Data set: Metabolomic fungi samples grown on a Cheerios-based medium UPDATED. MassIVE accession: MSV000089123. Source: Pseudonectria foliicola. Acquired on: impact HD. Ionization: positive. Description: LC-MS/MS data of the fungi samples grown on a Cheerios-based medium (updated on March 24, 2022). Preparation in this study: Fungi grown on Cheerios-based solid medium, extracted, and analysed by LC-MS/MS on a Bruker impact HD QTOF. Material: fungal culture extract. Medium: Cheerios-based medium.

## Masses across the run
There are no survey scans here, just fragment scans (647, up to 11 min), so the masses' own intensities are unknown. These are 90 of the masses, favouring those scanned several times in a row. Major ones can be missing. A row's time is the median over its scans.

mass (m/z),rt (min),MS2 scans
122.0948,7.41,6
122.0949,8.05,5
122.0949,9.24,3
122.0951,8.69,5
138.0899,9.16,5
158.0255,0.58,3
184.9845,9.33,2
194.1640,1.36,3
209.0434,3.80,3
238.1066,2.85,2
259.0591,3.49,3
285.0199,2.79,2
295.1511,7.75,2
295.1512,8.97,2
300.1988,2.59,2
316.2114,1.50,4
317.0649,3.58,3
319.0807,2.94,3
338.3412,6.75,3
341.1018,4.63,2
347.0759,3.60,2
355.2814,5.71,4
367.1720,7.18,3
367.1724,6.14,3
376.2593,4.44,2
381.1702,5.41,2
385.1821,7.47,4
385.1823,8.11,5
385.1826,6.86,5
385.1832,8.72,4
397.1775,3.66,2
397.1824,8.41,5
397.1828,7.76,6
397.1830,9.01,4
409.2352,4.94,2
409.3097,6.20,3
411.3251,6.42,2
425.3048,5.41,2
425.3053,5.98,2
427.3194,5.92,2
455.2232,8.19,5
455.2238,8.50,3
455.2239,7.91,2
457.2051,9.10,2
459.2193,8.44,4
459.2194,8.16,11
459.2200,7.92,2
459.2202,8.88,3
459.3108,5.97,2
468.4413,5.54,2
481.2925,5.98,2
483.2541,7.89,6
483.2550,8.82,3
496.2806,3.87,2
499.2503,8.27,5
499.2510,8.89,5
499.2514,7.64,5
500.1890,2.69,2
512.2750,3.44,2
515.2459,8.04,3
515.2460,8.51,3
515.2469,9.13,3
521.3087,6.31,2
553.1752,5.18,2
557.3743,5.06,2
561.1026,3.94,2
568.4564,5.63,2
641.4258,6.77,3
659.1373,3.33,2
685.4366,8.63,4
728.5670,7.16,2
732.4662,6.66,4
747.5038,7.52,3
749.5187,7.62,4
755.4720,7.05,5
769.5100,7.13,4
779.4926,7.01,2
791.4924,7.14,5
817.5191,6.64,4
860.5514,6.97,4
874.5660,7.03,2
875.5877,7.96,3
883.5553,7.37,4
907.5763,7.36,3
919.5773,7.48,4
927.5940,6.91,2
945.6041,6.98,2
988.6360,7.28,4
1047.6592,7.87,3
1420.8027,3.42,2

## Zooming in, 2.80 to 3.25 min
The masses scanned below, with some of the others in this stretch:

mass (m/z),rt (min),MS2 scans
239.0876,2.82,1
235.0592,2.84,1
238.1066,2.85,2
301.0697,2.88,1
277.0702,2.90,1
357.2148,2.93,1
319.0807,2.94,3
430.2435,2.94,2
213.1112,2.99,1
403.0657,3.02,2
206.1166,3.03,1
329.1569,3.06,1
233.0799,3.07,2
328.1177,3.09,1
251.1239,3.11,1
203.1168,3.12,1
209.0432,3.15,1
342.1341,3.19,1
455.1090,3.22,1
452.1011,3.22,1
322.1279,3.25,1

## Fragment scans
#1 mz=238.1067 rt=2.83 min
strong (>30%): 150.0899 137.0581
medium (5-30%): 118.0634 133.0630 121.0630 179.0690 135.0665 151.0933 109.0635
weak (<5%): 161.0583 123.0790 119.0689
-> Ion C12H16NO4+, likely [M+H]+ of C12H15NO4; structure open. Likely class: Carboxylic acids and derivatives.
Peak assignments:
- 109.0635 C7H9O+
- 118.0634 C8H8N+
- 121.0630 C8H9O+
- 123.0790 C8H11O+
- 133.0630 C9H9O+
- 137.0581 C8H9O2+
- 150.0899 C9H12NO+ (loss of C3H4O3)
- 161.0583 C10H9O2+ (loss of C2H7NO2)
- 179.0690 C10H11O3+ (loss of C2H5NO)

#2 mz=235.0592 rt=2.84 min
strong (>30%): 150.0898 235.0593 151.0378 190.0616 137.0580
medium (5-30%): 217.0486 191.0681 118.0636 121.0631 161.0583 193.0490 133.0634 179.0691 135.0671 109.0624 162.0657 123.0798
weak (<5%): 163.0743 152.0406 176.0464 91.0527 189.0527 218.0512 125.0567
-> Ion C12H11O5+, likely [M+H]+ of C12H10O5; structure open.
Peak assignments:
- 121.0631 C8H9O+
- 133.0634 C9H9O+
- 137.0580 C8H9O2+ (loss of C4H2O3)
- 151.0378 C8H7O3+ (loss of C4H4O2)
- 161.0583 C10H9O2+ (loss of C2H2O3)
- 163.0743 C10H11O2+ (loss of C2O3)
- 179.0691 C10H11O3+ (loss of C2O2)
- 190.0616 C11H10O3+•
- 191.0681 C11H11O3+ (loss of CO2)
- 193.0490 C10H9O4+ (loss of C2H2O)
- 217.0486 C12H9O4+ (loss of H2O)
- 235.0593 C12H11O5+ (precursor)
Structure candidates for C12H10O5 [M+H]+, most likely first:
- COc1ccc2c(CC(=O)O)cc(=O)oc2c1, p=0.21
- not listed, p=0.79

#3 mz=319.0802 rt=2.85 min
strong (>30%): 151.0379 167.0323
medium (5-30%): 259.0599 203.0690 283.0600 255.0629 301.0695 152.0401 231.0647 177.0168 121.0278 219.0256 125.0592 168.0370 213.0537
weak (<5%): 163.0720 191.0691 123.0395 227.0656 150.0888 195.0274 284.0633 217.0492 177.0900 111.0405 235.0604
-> Ion C16H15O7+, likely [M+H]+ of C16H14O7; structure open.
Peak assignments:
- 121.0278 C7H5O2+
- 125.0592 C7H9O2+
- 151.0379 C8H7O3+
- 167.0323 C8H7O4+
- 177.0168 C9H5O4+
- 191.0691 C11H11O3+
- 203.0690 C12H11O3+
- 213.0537 C13H9O3+
- 219.0256 C11H7O5+
- 231.0647 C13H11O4+ (loss of C3H4O3)
- 255.0629 C15H11O4+ (loss of CH2O2 + H2O)
- 259.0599 C14H11O5+ (loss of C2H4O2)
- 301.0695 C16H13O6+ (loss of H2O)
Structure candidates for C16H14O7 [M+H]+, most likely first:
- Octoketide 4b, Cc1cc(O)cc2c1C(=O)CC(O)(Cc1cc(=O)cc(O)o1)O2, p=0.29
- Cc1cc(O)cc(O)c1C(=O)Cc1cc(O)cc(O)c1C(=O)O (in silico), p=0.07
- not listed, p=0.64

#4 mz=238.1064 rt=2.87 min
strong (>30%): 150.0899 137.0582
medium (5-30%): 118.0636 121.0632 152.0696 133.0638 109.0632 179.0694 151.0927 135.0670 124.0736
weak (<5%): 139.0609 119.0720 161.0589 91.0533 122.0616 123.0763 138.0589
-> Ion C12H16NO4+, likely [M+H]+ of C12H15NO4; structure open.
Peak assignments:
- 109.0632 C7H9O+
- 118.0636 C8H8N+
- 121.0632 C8H9O+
- 133.0638 C9H9O+
- 137.0582 C8H9O2+
- 150.0899 C9H12NO+ (loss of C3H4O3)
- 152.0696 C8H10NO2+ (loss of C4H6O2)
- 179.0694 C10H11O3+ (loss of C2H5NO)

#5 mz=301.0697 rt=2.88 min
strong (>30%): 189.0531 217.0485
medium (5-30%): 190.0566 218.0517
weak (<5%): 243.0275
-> Appears at about the same time as scan 3, and the two masses fit one molecule, C16H14O7, as [M+H]+ there and [M+H-H2O]+ here. So this ion is probably C16H13O6+.
Peak assignments:
- 189.0531 C11H9O3+
- 217.0485 C12H9O4+ (loss of C4H4O2)

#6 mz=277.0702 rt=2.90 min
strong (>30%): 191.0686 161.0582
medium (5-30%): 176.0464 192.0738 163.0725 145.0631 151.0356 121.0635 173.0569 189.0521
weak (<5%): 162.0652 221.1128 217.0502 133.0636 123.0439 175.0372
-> Ion C14H13O6+, likely [M+H]+ of C14H12O6; structure open.
Peak assignments:
- 121.0635 C8H9O+
- 145.0631 C10H9O+
- 161.0582 C10H9O2+
- 176.0464 C10H8O3+•
- 189.0521 C11H9O3+ (loss of C3H4O3)
- 191.0686 C11H11O3+ (loss of C3H2O3)
Structure candidates for C14H12O6 [M+H]+, most likely first:
- Cc1cc2cc(O)cc(O)c2c(O)c1C(=O)CC(=O)O, p=0.18
- 4-(7-hydroxy-5-methyl-4-oxochromen-2-yl)-3-oxobutanoic acid, Cc1cc(O)cc2oc(CC(=O)CC(=O)O)cc(=O)c12 (in silico), p=0.15
- not listed, p=0.67

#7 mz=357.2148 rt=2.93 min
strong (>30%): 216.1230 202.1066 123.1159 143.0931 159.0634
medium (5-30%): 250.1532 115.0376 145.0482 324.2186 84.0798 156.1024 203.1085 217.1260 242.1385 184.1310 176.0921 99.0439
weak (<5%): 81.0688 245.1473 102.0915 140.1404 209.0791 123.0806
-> Probably not a sample metabolite as such: magnesium adduct ion, MgC17H34N2O2Cl+.

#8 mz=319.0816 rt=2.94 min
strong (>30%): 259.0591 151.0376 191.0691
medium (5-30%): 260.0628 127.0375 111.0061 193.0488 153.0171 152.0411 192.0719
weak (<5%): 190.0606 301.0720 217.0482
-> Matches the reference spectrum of Octoketide 4b. Formula C16H14O7, ion [M+H]+, structure Cc1cc(O)cc2c1C(=O)CC(O)(Cc1cc(=O)cc(O)o1)O2.
Peak assignments:
- 111.0061 C5H3O3+ (piece *c1cc(=O)cc(O)o1)
- 127.0375 C6H7O3+ (piece *Cc1cc(=O)cc(O)o1)
- 151.0376 C8H7O3+
- 153.0171 C7H5O4+
- 191.0691 C11H11O3+
- 193.0488 C10H9O4+ (piece *C1(O)CC(=O)c2c(C)cc(O)cc2O1)
- 217.0482 C12H9O4+
- 259.0591 C14H11O5+ (loss of C2H4O2)

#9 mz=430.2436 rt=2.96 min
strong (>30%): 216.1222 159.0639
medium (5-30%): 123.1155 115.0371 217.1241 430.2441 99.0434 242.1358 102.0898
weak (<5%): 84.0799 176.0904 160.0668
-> [M+H]+ of C21H35NO8, probably COC(=O)CCC(=O)OCCN1C(C)(C)CC(OC(=O)CCC(=O)OC)CC1(C)C. Likely class: Carboxylic acids and derivatives.
Peak assignments:
- 84.0799 C5H10N+ tetrahydropyridinium (piperidine type)
- 99.0434 C5H7O2+
- 102.0898 C5H12NO+
- 115.0371 C5H7O3+ (piece *C(=O)CCC(=O)OC)
- 123.1155 C9H15+
- 159.0639 C7H11O4+ (piece *CCOC(=O)CCC(=O)OC)
- 216.1222 C10H18NO4+
- 242.1358 C12H20NO4+
- 430.2441 C21H36NO8+ (precursor)
Structure candidates for C21H35NO8 [M+H]+, most likely first:
- COC(=O)CCC(=O)OCCN1C(C)(C)CC(OC(=O)CCC(=O)OC)CC1(C)C, p=0.78
- not listed, p=0.22

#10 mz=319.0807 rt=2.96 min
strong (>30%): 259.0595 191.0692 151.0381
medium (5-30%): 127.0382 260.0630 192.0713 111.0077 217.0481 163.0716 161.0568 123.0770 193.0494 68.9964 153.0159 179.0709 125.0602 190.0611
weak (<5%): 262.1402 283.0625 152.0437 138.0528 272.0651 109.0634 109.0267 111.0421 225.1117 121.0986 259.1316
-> Formula C16H14O7, ion [M+H]+. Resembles Octoketide 4b (c1c(O)cc(C)c2c1OC(O)(Cc1cc(=O)cc(O)o1)CC2=O) but not peak for peak; possibly an isomer.
Peak assignments:
- 68.9964 C3HO2+
- 111.0077 C5H3O3+
- 127.0382 C6H7O3+
- 151.0381 C8H7O3+
- 153.0159 C7H5O4+
- 191.0692 C11H11O3+
- 193.0494 C10H9O4+
- 217.0481 C12H9O4+
- 259.0595 C14H11O5+ (loss of C2H4O2)

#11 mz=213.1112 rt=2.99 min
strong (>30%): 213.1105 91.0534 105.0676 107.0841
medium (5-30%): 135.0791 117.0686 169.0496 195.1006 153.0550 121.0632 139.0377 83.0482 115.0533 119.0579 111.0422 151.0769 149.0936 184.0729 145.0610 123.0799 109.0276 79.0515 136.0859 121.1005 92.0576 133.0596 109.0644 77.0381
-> Ion C11H17O4+, likely [M+H]+ of C11H16O4; structure open.
Peak assignments:
- 77.0381 C6H5+
- 83.0482 C5H7O+
- 91.0534 C7H7+
- 107.0841 C8H11+
- 109.0276 C6H5O2+
- 109.0644 C7H9O+
- 111.0422 C6H7O2+
- 115.0533 C9H7+
- 117.0686 C9H9+
- 121.0632 C8H9O+ (loss of C3H8O3)
- 121.1005 C9H13+ (loss of C2H4O4)
- 123.0799 C8H11O+ (loss of C3H6O3)
- 135.0791 C9H11O+ (loss of C2H6O3)
- 139.0377 C7H7O3+ (loss of C4H10O)
- 195.1006 C11H15O3+ (loss of H2O)
- 213.1105 C11H17O4+ (precursor)
Structure candidates for C11H16O4 [M+H]+, most likely first:
- 6-(s-butyl)-5-(hydroxymethyl)-4-methoxy-2h-pyran-2-one, CCC(C)c1oc(=O)cc(OC)c1CO, p=0.24
- CCC(CO)c1oc(=O)cc(OC)c1C (in silico), p=0.05
- 5-[(2S)-1-hydroxybutan-2-yl]-4-methoxy-6-methylpyran-2-one, CCC(CO)c1c(OC)cc(=O)oc1C, p=0.04
- not listed, p=0.67

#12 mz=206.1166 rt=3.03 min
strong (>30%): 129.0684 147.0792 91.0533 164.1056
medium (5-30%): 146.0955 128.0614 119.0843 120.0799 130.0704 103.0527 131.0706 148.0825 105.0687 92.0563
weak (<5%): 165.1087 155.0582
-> [M+H]+ of C12H15NO2; best candidate, uncertain: N-(3-oxo-1-phenylbutan-2-yl)acetamide, CC(=O)NC(Cc1ccccc1)C(C)=O. Likely class: Benzene and substituted derivatives.
Peak assignments:
- 91.0533 C7H7+
- 103.0527 C8H7+
- 105.0687 C8H9+
- 119.0843 C9H11+ (loss of C3H5NO2)
- 120.0799 C8H10N+ (loss of C4H6O2)
- 128.0614 C10H8+•
- 129.0684 C10H9+ (loss of C2H7NO2)
- 146.0955 C10H12N+ (loss of C2H4O2)
- 147.0792 C10H11O+ (loss of C2H5NO)
- 164.1056 C10H14NO+ (loss of C2H2O)
Structure candidates for C12H15NO2 [M+H]+, most likely first:
- N-(3-oxo-1-phenylbutan-2-yl)acetamide, CC(=O)NC(Cc1ccccc1)C(C)=O, p=0.61
- not listed, p=0.39

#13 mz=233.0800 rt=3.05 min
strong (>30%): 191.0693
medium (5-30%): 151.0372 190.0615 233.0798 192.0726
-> The ion is C13H13O4+. Likely class: Benzopyrans.
Peak assignments:
- 151.0372 C8H7O3+ (loss of C5H6O)
- 190.0615 C11H10O3+•
- 191.0693 C11H11O3+ (loss of C2H2O)
- 233.0798 C13H13O4+ (precursor)

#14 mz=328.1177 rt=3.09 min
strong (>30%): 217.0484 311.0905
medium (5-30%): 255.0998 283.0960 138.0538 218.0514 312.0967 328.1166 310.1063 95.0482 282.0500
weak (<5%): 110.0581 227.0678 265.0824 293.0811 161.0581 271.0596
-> The ion is C18H18NO5+.
Peak assignments:
- 95.0482 C6H7O+
- 110.0581 C6H8NO+
- 138.0538 C7H8NO2+
- 217.0484 C12H9O4+
- 255.0998 C16H15O3+ (loss of C2H3NO2)
- 283.0960 C17H15O4+ (loss of CH3NO)
- 310.1063 C18H16NO4+ (loss of H2O)
- 311.0905 C18H15O5+ (loss of NH3)
- 328.1166 C18H18NO5+ (precursor)

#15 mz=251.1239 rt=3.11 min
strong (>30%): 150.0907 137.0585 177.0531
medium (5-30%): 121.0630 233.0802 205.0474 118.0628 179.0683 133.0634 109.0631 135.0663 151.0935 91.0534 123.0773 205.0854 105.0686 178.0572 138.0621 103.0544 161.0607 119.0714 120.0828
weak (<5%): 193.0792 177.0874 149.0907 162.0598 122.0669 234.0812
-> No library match. No confident formula.

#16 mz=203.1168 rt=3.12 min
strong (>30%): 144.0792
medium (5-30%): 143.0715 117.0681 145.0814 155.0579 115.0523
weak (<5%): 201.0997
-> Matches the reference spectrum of N-Acetyltryptamine. Formula C12H14N2O, ion [M+H]+, structure CC(=O)NCCc1c[nH]c2ccccc12. (Organoheterocyclic compounds / Indoles and derivatives).
Peak assignments:
- 115.0523 C9H7+ (loss of C3H8N2O)
- 117.0681 C9H9+ (loss of C3H6N2O)
- 143.0715 C10H9N+•
- 144.0792 C10H10N+ (piece *CCc1c[nH]c2ccccc12)

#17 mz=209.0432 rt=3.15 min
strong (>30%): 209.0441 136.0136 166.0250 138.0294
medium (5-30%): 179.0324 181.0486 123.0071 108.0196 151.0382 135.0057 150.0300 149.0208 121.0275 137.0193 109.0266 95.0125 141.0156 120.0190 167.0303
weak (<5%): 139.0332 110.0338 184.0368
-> The ion is C10H9O5+.
Peak assignments:
- 95.0125 C5H3O2+
- 108.0196 C6H4O2+•
- 109.0266 C6H5O2+
- 121.0275 C7H5O2+ (loss of C3H4O3)
- 136.0136 C7H4O3+•
- 138.0294 C7H6O3+•
- 150.0300 C8H6O3+•
- 151.0382 C8H7O3+ (loss of C2H2O2)
- 166.0250 C8H6O4+•
- 179.0324 C9H7O4+ (loss of CH2O)
- 181.0486 C9H9O4+ (loss of CO)
- 209.0441 C10H9O5+ (precursor)
Structure candidates, most likely first:
- 5,6-dimethoxy-1-benzofuran-4,7-dione, COC1=C(OC)C(=O)c2occc2C1=O as [M+H]+, p=0.10
- COC(=O)c1cc(O)cc(OC)c1C(=O)O as [M+H-H2O]+ (in silico), p=0.09
- 4,6-dimethoxy-1-benzofuran-2,3-dione, COc1cc(OC)c2c(c1)OC(=O)C2=O as [M+H]+, p=0.06
- not listed, p=0.75

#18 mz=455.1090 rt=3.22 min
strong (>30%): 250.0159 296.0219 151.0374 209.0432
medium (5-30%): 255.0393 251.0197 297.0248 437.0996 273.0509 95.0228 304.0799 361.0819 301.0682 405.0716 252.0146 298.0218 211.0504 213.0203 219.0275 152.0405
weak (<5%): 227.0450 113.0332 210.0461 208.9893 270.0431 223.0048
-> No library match. Formula candidates: C19H23N2O9S+ 0.15. By mass alone: 95.0228 C4H3N2O+.

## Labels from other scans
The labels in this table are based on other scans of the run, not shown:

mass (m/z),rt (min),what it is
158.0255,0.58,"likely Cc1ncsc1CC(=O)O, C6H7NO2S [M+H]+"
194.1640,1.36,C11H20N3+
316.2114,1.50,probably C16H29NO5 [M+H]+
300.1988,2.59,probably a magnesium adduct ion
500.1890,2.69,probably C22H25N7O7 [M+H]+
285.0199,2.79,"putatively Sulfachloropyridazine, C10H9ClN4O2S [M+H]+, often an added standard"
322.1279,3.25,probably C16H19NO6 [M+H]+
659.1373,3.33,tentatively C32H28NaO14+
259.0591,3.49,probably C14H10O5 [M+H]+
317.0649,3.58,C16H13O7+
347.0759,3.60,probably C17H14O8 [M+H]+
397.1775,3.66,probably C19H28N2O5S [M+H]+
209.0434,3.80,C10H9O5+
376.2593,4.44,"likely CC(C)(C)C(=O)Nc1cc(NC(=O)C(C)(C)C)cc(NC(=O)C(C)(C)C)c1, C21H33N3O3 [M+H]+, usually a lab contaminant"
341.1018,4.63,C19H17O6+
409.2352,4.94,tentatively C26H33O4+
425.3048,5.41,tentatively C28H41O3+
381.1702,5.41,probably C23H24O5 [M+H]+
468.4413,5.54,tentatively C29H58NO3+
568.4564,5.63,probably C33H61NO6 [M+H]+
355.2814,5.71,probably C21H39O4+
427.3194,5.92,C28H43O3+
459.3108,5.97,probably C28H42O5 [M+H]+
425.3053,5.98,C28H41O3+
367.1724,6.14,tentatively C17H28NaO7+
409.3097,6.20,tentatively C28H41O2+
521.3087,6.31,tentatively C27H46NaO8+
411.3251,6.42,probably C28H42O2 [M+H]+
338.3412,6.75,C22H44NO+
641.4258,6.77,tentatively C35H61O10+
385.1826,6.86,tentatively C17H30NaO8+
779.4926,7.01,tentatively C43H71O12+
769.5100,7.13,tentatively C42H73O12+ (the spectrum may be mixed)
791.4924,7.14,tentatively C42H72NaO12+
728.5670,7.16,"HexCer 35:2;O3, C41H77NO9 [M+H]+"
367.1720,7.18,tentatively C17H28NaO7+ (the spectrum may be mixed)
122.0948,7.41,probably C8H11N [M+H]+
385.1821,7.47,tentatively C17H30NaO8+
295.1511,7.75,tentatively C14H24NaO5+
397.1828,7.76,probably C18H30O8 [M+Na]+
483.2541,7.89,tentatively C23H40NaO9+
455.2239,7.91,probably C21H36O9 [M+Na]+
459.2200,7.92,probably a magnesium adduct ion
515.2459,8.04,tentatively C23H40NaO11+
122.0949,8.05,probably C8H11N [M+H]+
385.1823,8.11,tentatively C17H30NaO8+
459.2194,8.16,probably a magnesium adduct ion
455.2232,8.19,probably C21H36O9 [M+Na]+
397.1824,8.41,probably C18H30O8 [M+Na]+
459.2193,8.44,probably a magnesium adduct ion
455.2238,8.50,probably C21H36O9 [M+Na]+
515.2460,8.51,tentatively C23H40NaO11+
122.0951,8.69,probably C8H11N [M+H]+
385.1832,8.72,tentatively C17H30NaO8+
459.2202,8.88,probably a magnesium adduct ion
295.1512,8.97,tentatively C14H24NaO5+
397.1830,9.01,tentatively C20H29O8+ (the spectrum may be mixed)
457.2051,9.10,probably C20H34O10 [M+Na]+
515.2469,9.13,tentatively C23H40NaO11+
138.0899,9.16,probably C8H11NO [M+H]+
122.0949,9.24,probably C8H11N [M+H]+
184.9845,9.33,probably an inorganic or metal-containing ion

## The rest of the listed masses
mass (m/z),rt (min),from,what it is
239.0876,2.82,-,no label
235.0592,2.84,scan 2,probably C12H10O5 [M+H]+
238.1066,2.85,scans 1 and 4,probably C12H15NO4 [M+H]+
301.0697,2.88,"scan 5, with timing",probably [M+H-H2O]+ of the molecule that gives 319.0807 (putatively Octoketide 4b)
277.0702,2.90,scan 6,probably C14H12O6 [M+H]+
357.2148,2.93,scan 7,probably a magnesium adduct ion
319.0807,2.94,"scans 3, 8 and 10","putatively Octoketide 4b, C16H14O7 [M+H]+"
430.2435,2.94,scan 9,"likely COC(=O)CCC(=O)OCCN1C(C)(C)CC(OC(=O)CCC(=O)OC)CC1(C)C, C21H35NO8 [M+H]+, usually a lab contaminant"
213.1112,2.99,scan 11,probably C11H16O4 [M+H]+
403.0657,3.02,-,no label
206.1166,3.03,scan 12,"tentatively N-(3-oxo-1-phenylbutan-2-yl)acetamide, C12H15NO2 [M+H]+"
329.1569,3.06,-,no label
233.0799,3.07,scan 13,C13H13O4+
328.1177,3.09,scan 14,C18H18NO5+
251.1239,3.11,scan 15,no label
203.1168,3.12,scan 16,"putatively N-Acetyltryptamine, C12H14N2O [M+H]+"
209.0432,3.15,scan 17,C10H9O5+
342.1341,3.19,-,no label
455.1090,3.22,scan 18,no label
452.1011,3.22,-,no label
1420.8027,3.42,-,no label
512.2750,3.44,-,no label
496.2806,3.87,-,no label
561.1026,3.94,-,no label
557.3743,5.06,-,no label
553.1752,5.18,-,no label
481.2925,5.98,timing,probably [M+Na]+ of the molecule that gives 459.3108 (C28H42O5)
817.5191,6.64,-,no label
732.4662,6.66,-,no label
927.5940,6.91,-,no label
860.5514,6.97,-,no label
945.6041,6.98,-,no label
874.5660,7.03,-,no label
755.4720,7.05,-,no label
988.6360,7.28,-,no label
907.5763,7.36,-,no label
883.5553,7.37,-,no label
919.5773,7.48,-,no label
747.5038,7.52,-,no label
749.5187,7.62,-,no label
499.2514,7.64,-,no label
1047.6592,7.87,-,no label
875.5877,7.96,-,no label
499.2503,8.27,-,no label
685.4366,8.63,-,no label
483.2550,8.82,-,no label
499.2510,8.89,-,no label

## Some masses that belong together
- At 2.94 min, 2 masses probably come from one molecule, putatively Octoketide 4b (C16H14O7): 319.0807 [M+H]+ and 301.0697 [M+H-H2O]+.
- At 5.97 min, 2 masses probably come from one molecule, C28H42O5: 459.3108 [M+H]+ and 481.2925 [M+Na]+.